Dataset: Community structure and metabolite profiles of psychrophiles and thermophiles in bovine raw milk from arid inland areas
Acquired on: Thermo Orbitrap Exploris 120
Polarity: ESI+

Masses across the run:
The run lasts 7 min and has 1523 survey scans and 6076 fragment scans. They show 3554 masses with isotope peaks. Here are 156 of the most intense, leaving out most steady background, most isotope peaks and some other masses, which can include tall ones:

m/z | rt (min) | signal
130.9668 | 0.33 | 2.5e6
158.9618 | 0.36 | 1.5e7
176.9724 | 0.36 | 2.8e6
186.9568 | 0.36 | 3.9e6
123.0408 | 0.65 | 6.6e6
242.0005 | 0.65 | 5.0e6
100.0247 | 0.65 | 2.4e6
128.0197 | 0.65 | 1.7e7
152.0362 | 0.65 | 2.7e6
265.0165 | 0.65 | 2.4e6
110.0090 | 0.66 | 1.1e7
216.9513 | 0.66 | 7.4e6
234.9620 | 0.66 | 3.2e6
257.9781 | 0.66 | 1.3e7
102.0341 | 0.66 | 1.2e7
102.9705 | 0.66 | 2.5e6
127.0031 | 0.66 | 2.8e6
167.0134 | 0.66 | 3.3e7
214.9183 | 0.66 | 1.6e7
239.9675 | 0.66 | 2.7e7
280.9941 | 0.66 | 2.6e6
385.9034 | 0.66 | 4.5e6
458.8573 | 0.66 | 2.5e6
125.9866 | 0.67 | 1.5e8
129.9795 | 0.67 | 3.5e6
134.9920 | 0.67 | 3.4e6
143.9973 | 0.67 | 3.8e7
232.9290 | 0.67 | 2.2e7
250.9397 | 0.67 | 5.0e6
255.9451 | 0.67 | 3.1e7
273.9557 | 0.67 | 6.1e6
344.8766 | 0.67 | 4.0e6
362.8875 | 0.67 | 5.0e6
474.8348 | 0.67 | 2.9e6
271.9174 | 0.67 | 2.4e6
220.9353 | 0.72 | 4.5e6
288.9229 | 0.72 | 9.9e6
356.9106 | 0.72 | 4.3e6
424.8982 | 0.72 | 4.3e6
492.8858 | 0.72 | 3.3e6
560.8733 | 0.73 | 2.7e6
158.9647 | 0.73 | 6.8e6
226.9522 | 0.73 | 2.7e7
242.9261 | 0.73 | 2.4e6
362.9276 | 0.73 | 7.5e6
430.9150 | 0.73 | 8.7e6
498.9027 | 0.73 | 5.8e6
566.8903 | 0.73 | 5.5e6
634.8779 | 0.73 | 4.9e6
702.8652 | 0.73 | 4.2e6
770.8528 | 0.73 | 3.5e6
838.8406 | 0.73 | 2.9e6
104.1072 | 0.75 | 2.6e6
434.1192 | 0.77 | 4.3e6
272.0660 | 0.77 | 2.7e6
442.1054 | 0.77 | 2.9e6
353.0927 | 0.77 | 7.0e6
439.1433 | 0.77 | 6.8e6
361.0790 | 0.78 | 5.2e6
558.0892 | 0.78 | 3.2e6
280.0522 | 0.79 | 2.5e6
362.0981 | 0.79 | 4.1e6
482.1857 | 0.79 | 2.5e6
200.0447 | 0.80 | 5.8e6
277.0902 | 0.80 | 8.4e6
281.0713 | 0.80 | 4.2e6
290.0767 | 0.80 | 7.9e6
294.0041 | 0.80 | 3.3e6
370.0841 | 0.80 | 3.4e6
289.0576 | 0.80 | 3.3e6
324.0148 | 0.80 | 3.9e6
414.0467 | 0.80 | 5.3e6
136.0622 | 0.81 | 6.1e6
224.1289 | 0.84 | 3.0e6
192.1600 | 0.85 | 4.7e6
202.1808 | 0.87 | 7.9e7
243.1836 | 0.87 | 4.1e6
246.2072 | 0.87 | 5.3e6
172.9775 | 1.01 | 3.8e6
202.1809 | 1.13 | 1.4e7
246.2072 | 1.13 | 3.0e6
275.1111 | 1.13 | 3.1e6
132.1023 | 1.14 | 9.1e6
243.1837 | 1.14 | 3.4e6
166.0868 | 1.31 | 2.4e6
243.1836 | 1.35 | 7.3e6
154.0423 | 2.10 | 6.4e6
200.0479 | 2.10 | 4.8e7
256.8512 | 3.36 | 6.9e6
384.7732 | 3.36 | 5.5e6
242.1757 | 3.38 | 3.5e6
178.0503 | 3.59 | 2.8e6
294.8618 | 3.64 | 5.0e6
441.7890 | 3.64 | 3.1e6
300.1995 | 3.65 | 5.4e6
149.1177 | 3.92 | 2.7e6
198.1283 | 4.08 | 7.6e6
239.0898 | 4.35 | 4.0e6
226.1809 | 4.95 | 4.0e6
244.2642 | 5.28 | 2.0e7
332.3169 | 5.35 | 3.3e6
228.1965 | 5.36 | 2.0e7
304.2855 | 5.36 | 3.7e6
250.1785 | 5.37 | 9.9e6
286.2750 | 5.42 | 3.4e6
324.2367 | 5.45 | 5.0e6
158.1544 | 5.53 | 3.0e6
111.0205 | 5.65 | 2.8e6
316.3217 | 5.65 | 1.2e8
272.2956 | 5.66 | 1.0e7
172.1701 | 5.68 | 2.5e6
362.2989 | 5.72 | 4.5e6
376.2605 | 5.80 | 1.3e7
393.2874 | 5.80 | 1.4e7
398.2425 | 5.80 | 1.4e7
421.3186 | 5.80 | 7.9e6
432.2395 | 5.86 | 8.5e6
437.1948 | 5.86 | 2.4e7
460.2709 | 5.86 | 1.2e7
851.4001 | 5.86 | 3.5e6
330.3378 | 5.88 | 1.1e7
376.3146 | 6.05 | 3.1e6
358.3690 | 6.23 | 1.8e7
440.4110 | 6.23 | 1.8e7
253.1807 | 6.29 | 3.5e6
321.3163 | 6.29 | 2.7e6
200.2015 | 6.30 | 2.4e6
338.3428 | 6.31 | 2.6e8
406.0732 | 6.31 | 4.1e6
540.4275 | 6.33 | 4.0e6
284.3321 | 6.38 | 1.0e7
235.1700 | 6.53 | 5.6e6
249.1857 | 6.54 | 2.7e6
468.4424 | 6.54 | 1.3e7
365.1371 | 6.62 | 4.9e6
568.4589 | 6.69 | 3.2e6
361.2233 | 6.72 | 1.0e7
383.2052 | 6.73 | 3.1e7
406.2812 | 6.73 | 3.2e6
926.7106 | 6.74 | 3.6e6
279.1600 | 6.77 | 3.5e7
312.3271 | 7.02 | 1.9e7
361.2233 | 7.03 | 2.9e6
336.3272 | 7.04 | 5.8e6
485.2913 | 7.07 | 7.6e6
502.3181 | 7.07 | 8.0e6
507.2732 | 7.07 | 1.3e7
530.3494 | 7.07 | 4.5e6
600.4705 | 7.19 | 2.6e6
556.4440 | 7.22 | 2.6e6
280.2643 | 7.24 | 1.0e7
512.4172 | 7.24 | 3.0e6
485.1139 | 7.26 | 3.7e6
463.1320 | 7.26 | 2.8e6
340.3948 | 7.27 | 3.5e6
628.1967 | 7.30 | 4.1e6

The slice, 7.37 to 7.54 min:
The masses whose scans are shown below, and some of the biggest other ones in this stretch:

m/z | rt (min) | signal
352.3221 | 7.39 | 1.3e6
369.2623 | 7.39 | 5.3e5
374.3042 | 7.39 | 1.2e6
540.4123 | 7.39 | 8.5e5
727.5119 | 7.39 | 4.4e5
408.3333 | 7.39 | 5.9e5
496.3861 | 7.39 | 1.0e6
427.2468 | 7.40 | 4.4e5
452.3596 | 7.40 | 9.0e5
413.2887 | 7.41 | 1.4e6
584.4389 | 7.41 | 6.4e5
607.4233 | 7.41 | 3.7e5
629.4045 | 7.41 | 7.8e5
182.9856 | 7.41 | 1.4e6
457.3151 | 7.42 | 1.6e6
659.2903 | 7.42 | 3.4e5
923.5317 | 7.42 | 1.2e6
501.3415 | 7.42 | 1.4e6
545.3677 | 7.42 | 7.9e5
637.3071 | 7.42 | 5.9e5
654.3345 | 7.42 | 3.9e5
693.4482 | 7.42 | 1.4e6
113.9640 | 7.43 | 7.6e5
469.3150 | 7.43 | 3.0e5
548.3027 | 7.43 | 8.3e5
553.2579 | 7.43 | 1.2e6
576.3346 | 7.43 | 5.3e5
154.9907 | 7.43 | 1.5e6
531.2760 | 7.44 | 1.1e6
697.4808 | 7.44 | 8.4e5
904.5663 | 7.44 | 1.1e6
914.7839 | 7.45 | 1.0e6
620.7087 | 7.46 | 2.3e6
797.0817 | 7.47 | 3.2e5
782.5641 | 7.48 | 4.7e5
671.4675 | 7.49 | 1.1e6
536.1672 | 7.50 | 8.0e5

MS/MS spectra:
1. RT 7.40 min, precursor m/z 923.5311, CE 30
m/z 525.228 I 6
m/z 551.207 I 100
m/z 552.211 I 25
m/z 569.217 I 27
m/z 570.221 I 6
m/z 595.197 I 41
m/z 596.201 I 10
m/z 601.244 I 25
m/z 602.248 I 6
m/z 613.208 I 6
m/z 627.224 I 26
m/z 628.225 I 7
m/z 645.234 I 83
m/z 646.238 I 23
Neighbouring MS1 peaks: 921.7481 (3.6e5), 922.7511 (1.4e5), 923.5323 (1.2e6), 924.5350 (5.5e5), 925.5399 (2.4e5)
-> Tentative composition C55H72N4NaO7+. (p = 0.62).
Peak assignments:
- 569.217 C33H30N4NaO4+
- 595.197 C34H28N4NaO5+
- 601.244 C34H34N4NaO5+
- 613.208 C34H30N4NaO6+
- 627.224 C35H32N4NaO6+
- 645.234 C35H34N4NaO7+

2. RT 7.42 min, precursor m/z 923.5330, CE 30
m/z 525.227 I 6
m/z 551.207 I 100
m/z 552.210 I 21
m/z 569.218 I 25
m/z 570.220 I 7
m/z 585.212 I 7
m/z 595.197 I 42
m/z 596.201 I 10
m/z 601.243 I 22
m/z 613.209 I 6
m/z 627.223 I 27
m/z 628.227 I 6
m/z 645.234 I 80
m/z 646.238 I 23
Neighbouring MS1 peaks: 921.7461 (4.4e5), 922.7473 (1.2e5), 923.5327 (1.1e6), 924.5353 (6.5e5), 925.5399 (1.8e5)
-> Tentative composition C55H72N4NaO7+. (p = 0.62).
Peak assignments:
- 569.218 C33H30N4NaO4+
- 585.212 C33H30N4NaO5+
- 595.197 C34H28N4NaO5+
- 601.243 C34H34N4NaO5+
- 627.223 C35H32N4NaO6+
- 645.234 C35H34N4NaO7+

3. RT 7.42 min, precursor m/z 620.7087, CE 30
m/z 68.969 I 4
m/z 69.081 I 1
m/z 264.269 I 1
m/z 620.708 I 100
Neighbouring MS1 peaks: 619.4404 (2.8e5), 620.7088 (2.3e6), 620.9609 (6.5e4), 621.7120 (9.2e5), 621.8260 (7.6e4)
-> Reads as inorganic or metal-containing ion. A better scan would help confirm this. (p = 0.78)

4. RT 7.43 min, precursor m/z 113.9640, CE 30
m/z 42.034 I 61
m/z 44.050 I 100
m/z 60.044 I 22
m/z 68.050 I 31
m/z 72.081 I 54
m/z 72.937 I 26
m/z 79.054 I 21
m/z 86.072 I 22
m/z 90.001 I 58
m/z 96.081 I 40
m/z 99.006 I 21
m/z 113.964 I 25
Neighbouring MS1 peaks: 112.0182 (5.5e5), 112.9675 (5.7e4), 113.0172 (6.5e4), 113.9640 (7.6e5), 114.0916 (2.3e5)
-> Unassigned.

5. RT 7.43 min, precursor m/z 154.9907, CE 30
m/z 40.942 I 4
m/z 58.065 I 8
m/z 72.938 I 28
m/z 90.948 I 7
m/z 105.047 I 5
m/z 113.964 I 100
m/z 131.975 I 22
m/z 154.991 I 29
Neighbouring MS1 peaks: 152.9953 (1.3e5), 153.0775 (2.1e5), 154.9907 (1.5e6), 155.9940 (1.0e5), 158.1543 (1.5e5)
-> Reads as inorganic or metal-containing ion. (p = 0.80)

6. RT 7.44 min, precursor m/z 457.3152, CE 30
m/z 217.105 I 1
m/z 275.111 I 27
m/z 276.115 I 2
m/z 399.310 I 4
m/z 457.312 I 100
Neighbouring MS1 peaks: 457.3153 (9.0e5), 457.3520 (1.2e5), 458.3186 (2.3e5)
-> Formula candidates: C23H46NaO7+ 0.65; C29H45O2S+ 0.10. If right, neutral C23H46O7, [M+Na]+. Under C23H46NaO7+: fragment formulas: 399.310 C21H44NaO5+, 275.111 C10H20NaO7+, 217.105 C8H18NaO5+.

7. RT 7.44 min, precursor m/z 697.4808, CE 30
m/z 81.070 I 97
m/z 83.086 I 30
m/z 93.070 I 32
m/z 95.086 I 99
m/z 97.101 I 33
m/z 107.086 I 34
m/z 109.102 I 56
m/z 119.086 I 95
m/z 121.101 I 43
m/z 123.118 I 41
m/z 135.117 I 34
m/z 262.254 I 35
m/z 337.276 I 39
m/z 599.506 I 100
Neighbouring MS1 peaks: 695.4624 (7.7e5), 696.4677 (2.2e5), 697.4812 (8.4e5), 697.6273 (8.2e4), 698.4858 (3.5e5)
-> A weak lead: PA 36:4, C39H69O8P, [M+H]+. A better scan would help confirm this. (p = 0.53).
Peak assignments:
- 81.070 C6H9+
- 83.086 C6H11+
- 93.070 C7H9+
- 95.086 C7H11+
- 97.101 C7H13+
- 107.086 C8H11+
- 109.102 C8H13+
- 119.086 C9H11+
- 121.101 C9H13+
- 123.118 C9H15+
- 135.117 C10H15+
- 337.276 C21H37O3+
- 599.506 C39H67O4+ (loss of H3PO4)

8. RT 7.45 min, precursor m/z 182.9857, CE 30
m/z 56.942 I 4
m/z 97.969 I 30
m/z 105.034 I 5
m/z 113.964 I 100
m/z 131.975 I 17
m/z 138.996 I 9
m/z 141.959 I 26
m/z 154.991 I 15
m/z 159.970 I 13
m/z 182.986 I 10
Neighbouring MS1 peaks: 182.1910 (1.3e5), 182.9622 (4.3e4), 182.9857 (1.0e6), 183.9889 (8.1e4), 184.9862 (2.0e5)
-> Reads as inorganic or metal-containing ion. (p = 0.80)

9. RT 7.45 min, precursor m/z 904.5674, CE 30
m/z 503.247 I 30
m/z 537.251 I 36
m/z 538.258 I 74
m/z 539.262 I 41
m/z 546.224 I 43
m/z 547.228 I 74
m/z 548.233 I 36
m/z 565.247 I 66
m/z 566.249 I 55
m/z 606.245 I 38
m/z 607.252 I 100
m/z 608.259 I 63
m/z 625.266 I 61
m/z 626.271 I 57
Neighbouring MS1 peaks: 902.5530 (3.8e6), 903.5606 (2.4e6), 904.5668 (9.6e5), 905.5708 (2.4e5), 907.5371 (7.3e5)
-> Tentative composition C55H75N4O7+. The selected precursor is its M+1 isotope peak.

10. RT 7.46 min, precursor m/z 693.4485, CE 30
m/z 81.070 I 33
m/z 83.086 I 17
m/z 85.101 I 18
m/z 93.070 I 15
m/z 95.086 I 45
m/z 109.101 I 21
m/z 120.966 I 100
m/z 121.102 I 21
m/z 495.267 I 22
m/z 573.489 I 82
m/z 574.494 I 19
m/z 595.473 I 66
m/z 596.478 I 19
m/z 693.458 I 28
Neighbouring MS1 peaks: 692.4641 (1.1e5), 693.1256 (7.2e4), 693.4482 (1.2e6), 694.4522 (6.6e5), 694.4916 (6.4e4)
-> Composition C37H67NaO8P+; not identified further. (p = 0.98). Class: Glycerophospholipids.
Peak assignments:
- 81.070 C6H9+
- 83.086 C6H11+
- 85.101 C6H13+
- 93.070 C7H9+
- 95.086 C7H11+
- 109.101 C8H13+
- 121.102 C9H13+
- 595.473 C37H64NaO4+ (loss of H3PO4)

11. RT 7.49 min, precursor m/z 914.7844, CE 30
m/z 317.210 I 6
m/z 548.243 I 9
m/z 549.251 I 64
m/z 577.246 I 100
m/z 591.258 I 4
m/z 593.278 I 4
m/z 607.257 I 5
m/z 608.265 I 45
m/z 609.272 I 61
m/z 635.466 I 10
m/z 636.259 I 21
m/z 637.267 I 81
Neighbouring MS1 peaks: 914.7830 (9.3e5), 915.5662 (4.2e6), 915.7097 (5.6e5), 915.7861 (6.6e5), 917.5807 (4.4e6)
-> Tentative composition C57H104NO7+. Much of the strong signal is not assigned to this ion. The spectrum may be mixed.

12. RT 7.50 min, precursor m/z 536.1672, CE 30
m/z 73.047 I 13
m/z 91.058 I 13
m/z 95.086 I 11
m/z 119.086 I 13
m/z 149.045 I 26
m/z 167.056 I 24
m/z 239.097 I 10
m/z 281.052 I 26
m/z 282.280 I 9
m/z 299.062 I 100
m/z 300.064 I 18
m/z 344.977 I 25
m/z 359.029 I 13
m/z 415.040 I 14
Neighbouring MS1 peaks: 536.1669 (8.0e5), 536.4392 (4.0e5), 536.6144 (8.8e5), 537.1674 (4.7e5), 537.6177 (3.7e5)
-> By mass alone: 149.045 C5H9O5+, 119.086 C9H11+, 95.086 C7H11+. The spectrum may be mixed.

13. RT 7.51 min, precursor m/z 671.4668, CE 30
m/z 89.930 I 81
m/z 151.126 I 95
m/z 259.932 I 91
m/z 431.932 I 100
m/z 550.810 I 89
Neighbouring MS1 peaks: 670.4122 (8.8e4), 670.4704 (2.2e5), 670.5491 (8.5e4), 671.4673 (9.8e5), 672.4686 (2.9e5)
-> Composition C37H68O8P+; not identified further. A better scan would help confirm this. Much of the strong signal is not assigned to this ion.

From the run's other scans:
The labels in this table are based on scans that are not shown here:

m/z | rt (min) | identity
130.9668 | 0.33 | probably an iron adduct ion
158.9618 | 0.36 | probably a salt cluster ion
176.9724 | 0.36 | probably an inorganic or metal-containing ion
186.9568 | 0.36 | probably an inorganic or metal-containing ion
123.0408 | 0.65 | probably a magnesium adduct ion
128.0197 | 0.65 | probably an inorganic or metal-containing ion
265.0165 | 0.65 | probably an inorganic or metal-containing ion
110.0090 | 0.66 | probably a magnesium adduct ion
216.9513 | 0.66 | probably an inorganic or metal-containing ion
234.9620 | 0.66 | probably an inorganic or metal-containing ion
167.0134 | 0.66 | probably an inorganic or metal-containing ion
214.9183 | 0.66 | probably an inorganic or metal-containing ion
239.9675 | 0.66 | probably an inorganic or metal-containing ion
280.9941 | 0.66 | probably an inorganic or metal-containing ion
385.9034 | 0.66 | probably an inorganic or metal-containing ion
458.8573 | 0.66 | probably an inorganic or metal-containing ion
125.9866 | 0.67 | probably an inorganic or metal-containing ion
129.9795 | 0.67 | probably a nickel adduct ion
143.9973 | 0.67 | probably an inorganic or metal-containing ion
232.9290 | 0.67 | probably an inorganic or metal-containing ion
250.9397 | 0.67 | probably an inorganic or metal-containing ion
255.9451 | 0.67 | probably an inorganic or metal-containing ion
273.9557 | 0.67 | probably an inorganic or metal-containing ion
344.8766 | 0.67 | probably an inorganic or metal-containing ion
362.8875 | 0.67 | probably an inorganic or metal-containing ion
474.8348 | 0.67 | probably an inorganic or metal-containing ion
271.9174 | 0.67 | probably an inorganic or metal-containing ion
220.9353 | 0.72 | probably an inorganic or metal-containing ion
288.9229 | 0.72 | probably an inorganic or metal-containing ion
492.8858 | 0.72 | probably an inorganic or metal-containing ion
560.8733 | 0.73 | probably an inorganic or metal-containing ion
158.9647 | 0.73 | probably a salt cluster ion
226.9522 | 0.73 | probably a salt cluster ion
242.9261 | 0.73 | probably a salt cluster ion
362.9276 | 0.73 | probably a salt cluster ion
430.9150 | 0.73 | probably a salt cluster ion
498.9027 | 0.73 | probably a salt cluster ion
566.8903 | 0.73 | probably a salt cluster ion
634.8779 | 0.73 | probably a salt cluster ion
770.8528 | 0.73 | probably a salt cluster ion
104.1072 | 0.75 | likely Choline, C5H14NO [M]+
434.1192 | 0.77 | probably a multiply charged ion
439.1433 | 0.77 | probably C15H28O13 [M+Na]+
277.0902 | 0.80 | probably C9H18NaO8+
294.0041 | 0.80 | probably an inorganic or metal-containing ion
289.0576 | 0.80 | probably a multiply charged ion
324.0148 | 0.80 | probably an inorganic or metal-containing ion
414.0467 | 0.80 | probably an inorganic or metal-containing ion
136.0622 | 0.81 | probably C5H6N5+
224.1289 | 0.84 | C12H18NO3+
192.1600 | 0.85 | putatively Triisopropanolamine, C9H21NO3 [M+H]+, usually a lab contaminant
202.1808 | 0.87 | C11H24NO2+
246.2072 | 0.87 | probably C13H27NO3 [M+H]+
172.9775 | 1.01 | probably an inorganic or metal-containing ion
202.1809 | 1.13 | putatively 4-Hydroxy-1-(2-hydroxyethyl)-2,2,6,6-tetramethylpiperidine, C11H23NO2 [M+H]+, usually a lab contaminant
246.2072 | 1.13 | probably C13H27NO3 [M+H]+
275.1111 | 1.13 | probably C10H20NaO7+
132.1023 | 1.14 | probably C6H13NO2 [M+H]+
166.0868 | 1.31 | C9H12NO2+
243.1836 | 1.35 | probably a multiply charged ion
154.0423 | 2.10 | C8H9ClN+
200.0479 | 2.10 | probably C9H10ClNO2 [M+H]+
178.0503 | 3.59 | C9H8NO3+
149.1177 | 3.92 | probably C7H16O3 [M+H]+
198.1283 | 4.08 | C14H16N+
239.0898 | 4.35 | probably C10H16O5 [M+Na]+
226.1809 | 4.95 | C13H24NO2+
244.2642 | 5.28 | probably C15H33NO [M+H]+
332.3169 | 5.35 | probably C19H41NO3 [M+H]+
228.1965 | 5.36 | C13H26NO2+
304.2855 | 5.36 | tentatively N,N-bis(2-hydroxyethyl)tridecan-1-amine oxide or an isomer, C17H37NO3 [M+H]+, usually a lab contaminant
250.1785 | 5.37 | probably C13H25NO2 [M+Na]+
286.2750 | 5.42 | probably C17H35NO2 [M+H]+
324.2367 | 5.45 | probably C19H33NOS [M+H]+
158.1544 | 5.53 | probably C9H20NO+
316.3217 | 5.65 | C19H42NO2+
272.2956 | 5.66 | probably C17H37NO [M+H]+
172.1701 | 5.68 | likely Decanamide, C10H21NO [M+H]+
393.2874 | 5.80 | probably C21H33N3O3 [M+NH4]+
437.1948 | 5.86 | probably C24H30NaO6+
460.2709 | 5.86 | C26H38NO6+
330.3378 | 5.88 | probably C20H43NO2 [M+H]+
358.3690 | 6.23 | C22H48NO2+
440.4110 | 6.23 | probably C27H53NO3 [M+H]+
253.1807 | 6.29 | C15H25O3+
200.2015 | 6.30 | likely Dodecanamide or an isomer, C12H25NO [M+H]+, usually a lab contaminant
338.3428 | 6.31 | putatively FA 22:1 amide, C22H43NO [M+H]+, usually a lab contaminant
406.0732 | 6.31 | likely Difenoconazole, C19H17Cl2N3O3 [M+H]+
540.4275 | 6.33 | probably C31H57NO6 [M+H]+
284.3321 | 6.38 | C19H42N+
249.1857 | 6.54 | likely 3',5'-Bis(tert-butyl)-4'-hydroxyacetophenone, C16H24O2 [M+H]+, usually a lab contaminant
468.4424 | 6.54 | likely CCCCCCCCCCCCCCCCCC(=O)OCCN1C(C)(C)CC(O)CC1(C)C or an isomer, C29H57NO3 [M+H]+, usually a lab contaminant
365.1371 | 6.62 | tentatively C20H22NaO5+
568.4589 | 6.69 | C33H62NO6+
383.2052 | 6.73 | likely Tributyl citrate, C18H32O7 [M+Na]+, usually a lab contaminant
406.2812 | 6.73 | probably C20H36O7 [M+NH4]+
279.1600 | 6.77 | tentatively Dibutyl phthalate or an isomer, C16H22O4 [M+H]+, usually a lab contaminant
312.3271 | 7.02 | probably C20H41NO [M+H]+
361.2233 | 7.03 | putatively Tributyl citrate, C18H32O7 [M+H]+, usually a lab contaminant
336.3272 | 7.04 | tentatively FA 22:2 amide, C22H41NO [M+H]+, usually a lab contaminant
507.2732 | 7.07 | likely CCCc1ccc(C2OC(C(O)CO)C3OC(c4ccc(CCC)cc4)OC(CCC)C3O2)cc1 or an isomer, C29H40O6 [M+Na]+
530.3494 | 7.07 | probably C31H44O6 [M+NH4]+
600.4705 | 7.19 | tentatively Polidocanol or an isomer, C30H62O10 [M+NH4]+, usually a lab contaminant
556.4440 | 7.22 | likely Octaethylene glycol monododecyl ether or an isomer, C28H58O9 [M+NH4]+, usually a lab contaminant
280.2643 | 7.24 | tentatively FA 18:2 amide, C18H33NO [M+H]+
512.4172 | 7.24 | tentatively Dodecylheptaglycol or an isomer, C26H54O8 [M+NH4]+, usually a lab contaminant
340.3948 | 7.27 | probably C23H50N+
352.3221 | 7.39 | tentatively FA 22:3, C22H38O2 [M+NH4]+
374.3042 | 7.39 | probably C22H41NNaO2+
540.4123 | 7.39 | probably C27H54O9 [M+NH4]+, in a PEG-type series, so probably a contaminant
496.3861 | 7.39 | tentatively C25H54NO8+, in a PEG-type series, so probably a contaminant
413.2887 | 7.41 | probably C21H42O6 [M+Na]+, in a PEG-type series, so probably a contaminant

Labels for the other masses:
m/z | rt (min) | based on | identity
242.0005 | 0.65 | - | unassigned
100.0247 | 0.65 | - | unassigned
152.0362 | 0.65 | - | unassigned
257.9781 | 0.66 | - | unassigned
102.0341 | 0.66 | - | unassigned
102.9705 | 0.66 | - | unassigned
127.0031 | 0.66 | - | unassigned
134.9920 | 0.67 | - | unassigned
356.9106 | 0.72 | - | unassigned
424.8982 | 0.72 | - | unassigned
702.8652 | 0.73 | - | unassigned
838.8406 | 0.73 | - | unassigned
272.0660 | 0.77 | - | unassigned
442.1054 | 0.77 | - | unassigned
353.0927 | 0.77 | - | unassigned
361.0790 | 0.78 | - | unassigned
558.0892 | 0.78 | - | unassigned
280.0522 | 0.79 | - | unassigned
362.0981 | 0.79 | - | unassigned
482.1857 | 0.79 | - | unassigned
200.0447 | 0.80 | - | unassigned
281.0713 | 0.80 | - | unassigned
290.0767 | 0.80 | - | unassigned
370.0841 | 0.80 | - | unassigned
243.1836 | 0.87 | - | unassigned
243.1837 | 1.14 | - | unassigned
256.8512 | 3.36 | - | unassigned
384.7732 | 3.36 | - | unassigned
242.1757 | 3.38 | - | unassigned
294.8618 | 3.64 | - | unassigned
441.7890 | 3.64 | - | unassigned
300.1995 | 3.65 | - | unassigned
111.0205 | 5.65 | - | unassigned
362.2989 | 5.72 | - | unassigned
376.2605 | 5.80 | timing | probably [M+H]+ of the molecule that gives 393.2874 (C21H33N3O3)
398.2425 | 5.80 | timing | probably [M+Na]+ of the molecule that gives 393.2874 (C21H33N3O3)
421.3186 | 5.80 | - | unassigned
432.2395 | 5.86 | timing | probably [M+NH4]+ of the molecule that gives 437.1948 (C24H30O6)
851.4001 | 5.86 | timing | probably [2M+Na]+ of the molecule that gives 437.1948 (C24H30O6)
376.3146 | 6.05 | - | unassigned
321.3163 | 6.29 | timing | probably [M+H-NH3]+ of the molecule that gives 338.3428 (putatively FA 22:1 amide), usually a lab contaminant
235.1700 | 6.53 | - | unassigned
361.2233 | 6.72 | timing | probably [M+H]+ of the molecule that gives 383.2052 (likely Tributyl citrate), usually a lab contaminant
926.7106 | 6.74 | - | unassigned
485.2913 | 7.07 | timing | probably [M+H]+ of the molecule that gives 507.2732 (C29H40O6)
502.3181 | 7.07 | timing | probably [M+NH4]+ of the molecule that gives 507.2732 (C29H40O6)
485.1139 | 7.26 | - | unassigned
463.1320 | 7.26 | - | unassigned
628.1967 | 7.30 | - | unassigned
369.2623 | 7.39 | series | probably a PEG-type polymer or detergent, in a series 44.026 Da apart in neutral mass
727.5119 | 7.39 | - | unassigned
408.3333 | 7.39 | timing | probably [M+NH4]+ of the molecule that gives 413.2887 (C21H42O6), in a PEG-type series, so probably a contaminant
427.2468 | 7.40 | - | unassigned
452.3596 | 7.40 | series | probably a PEG-type polymer or detergent, in a series 44.026 Da apart in neutral mass
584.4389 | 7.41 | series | probably a PEG-type polymer or detergent, in a series 44.026 Da apart in neutral mass
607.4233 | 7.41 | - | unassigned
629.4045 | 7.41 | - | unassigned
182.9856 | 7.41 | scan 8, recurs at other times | probably an inorganic or metal-containing ion (perhaps background, or a peak's tail)
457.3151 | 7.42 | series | probably a PEG-type polymer or detergent, in a series 44.026 Da apart in neutral mass
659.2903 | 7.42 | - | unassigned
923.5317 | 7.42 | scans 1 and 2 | tentatively C55H72N4NaO7+
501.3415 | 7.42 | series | probably a PEG-type polymer or detergent, in a series 44.026 Da apart in neutral mass
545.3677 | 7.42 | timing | probably [M+Na]+ of the molecule that gives 540.4123 (C27H54O9), in a PEG-type series, so probably a contaminant
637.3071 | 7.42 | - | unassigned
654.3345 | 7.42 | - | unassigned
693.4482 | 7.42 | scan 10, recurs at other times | C37H67NaO8P+ (perhaps background, or a peak's tail)
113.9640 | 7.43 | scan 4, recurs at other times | unassigned (perhaps background, or a peak's tail)
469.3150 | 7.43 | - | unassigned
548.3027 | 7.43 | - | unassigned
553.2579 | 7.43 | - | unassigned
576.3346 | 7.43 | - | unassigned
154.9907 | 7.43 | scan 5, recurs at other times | probably an inorganic or metal-containing ion (perhaps background, or a peak's tail)
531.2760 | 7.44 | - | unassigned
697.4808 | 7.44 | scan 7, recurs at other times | tentatively PA 36:4, C39H69O8P [M+H]+ (perhaps background, or a peak's tail)
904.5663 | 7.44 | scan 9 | perhaps an isotope peak of C55H75N4O7+
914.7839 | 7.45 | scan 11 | tentatively C57H104NO7+ (the spectrum may be mixed)
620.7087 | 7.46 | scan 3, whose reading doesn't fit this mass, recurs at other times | unassigned (perhaps background, or a peak's tail)
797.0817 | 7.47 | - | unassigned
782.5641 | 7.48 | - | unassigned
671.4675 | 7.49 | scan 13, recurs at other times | probably C37H68O8P+ (the spectrum may be mixed) (perhaps background, or a peak's tail)
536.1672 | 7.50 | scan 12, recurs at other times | unassigned (perhaps background, or a peak's tail)

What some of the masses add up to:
- At 5.80 min, 3 masses probably come from one molecule, C21H33N3O3: 393.2874 [M+NH4]+, 376.2605 [M+H]+ and 398.2425 [M+Na]+.
- At 5.86 min, 3 masses probably come from one molecule, C24H30O6: 437.1948 [M+Na]+, 432.2395 [M+NH4]+ and 851.4001 [2M+Na]+.
- At 6.31 min, 2 masses probably come from one molecule, putatively FA 22:1 amide (C22H43NO), usually a lab contaminant: 338.3428 [M+H]+ and 321.3163 [M+H-NH3]+.
- At 6.73 min, 2 masses probably come from one molecule, likely Tributyl citrate (C18H32O7), usually a lab contaminant: 383.2052 [M+Na]+ and 361.2233 [M+H]+.
- At 7.07 min, 3 masses probably come from one molecule, likely CCCc1ccc(C2OC(C(O)CO)C3OC(c4ccc(CCC)cc4)OC(CCC)C3O2)cc1 or an isomer (C29H40O6): 507.2732 [M+Na]+, 485.2913 [M+H]+ and 502.3181 [M+NH4]+.
- At 7.39 min, 2 masses probably come from one molecule, C27H54O9, in a PEG-type series, so probably a contaminant: 540.4123 [M+NH4]+ and 545.3677 [M+Na]+.
- At 7.41 min, 2 masses probably come from one molecule, C21H42O6, in a PEG-type series, so probably a contaminant: 413.2887 [M+Na]+ and 408.3333 [M+NH4]+.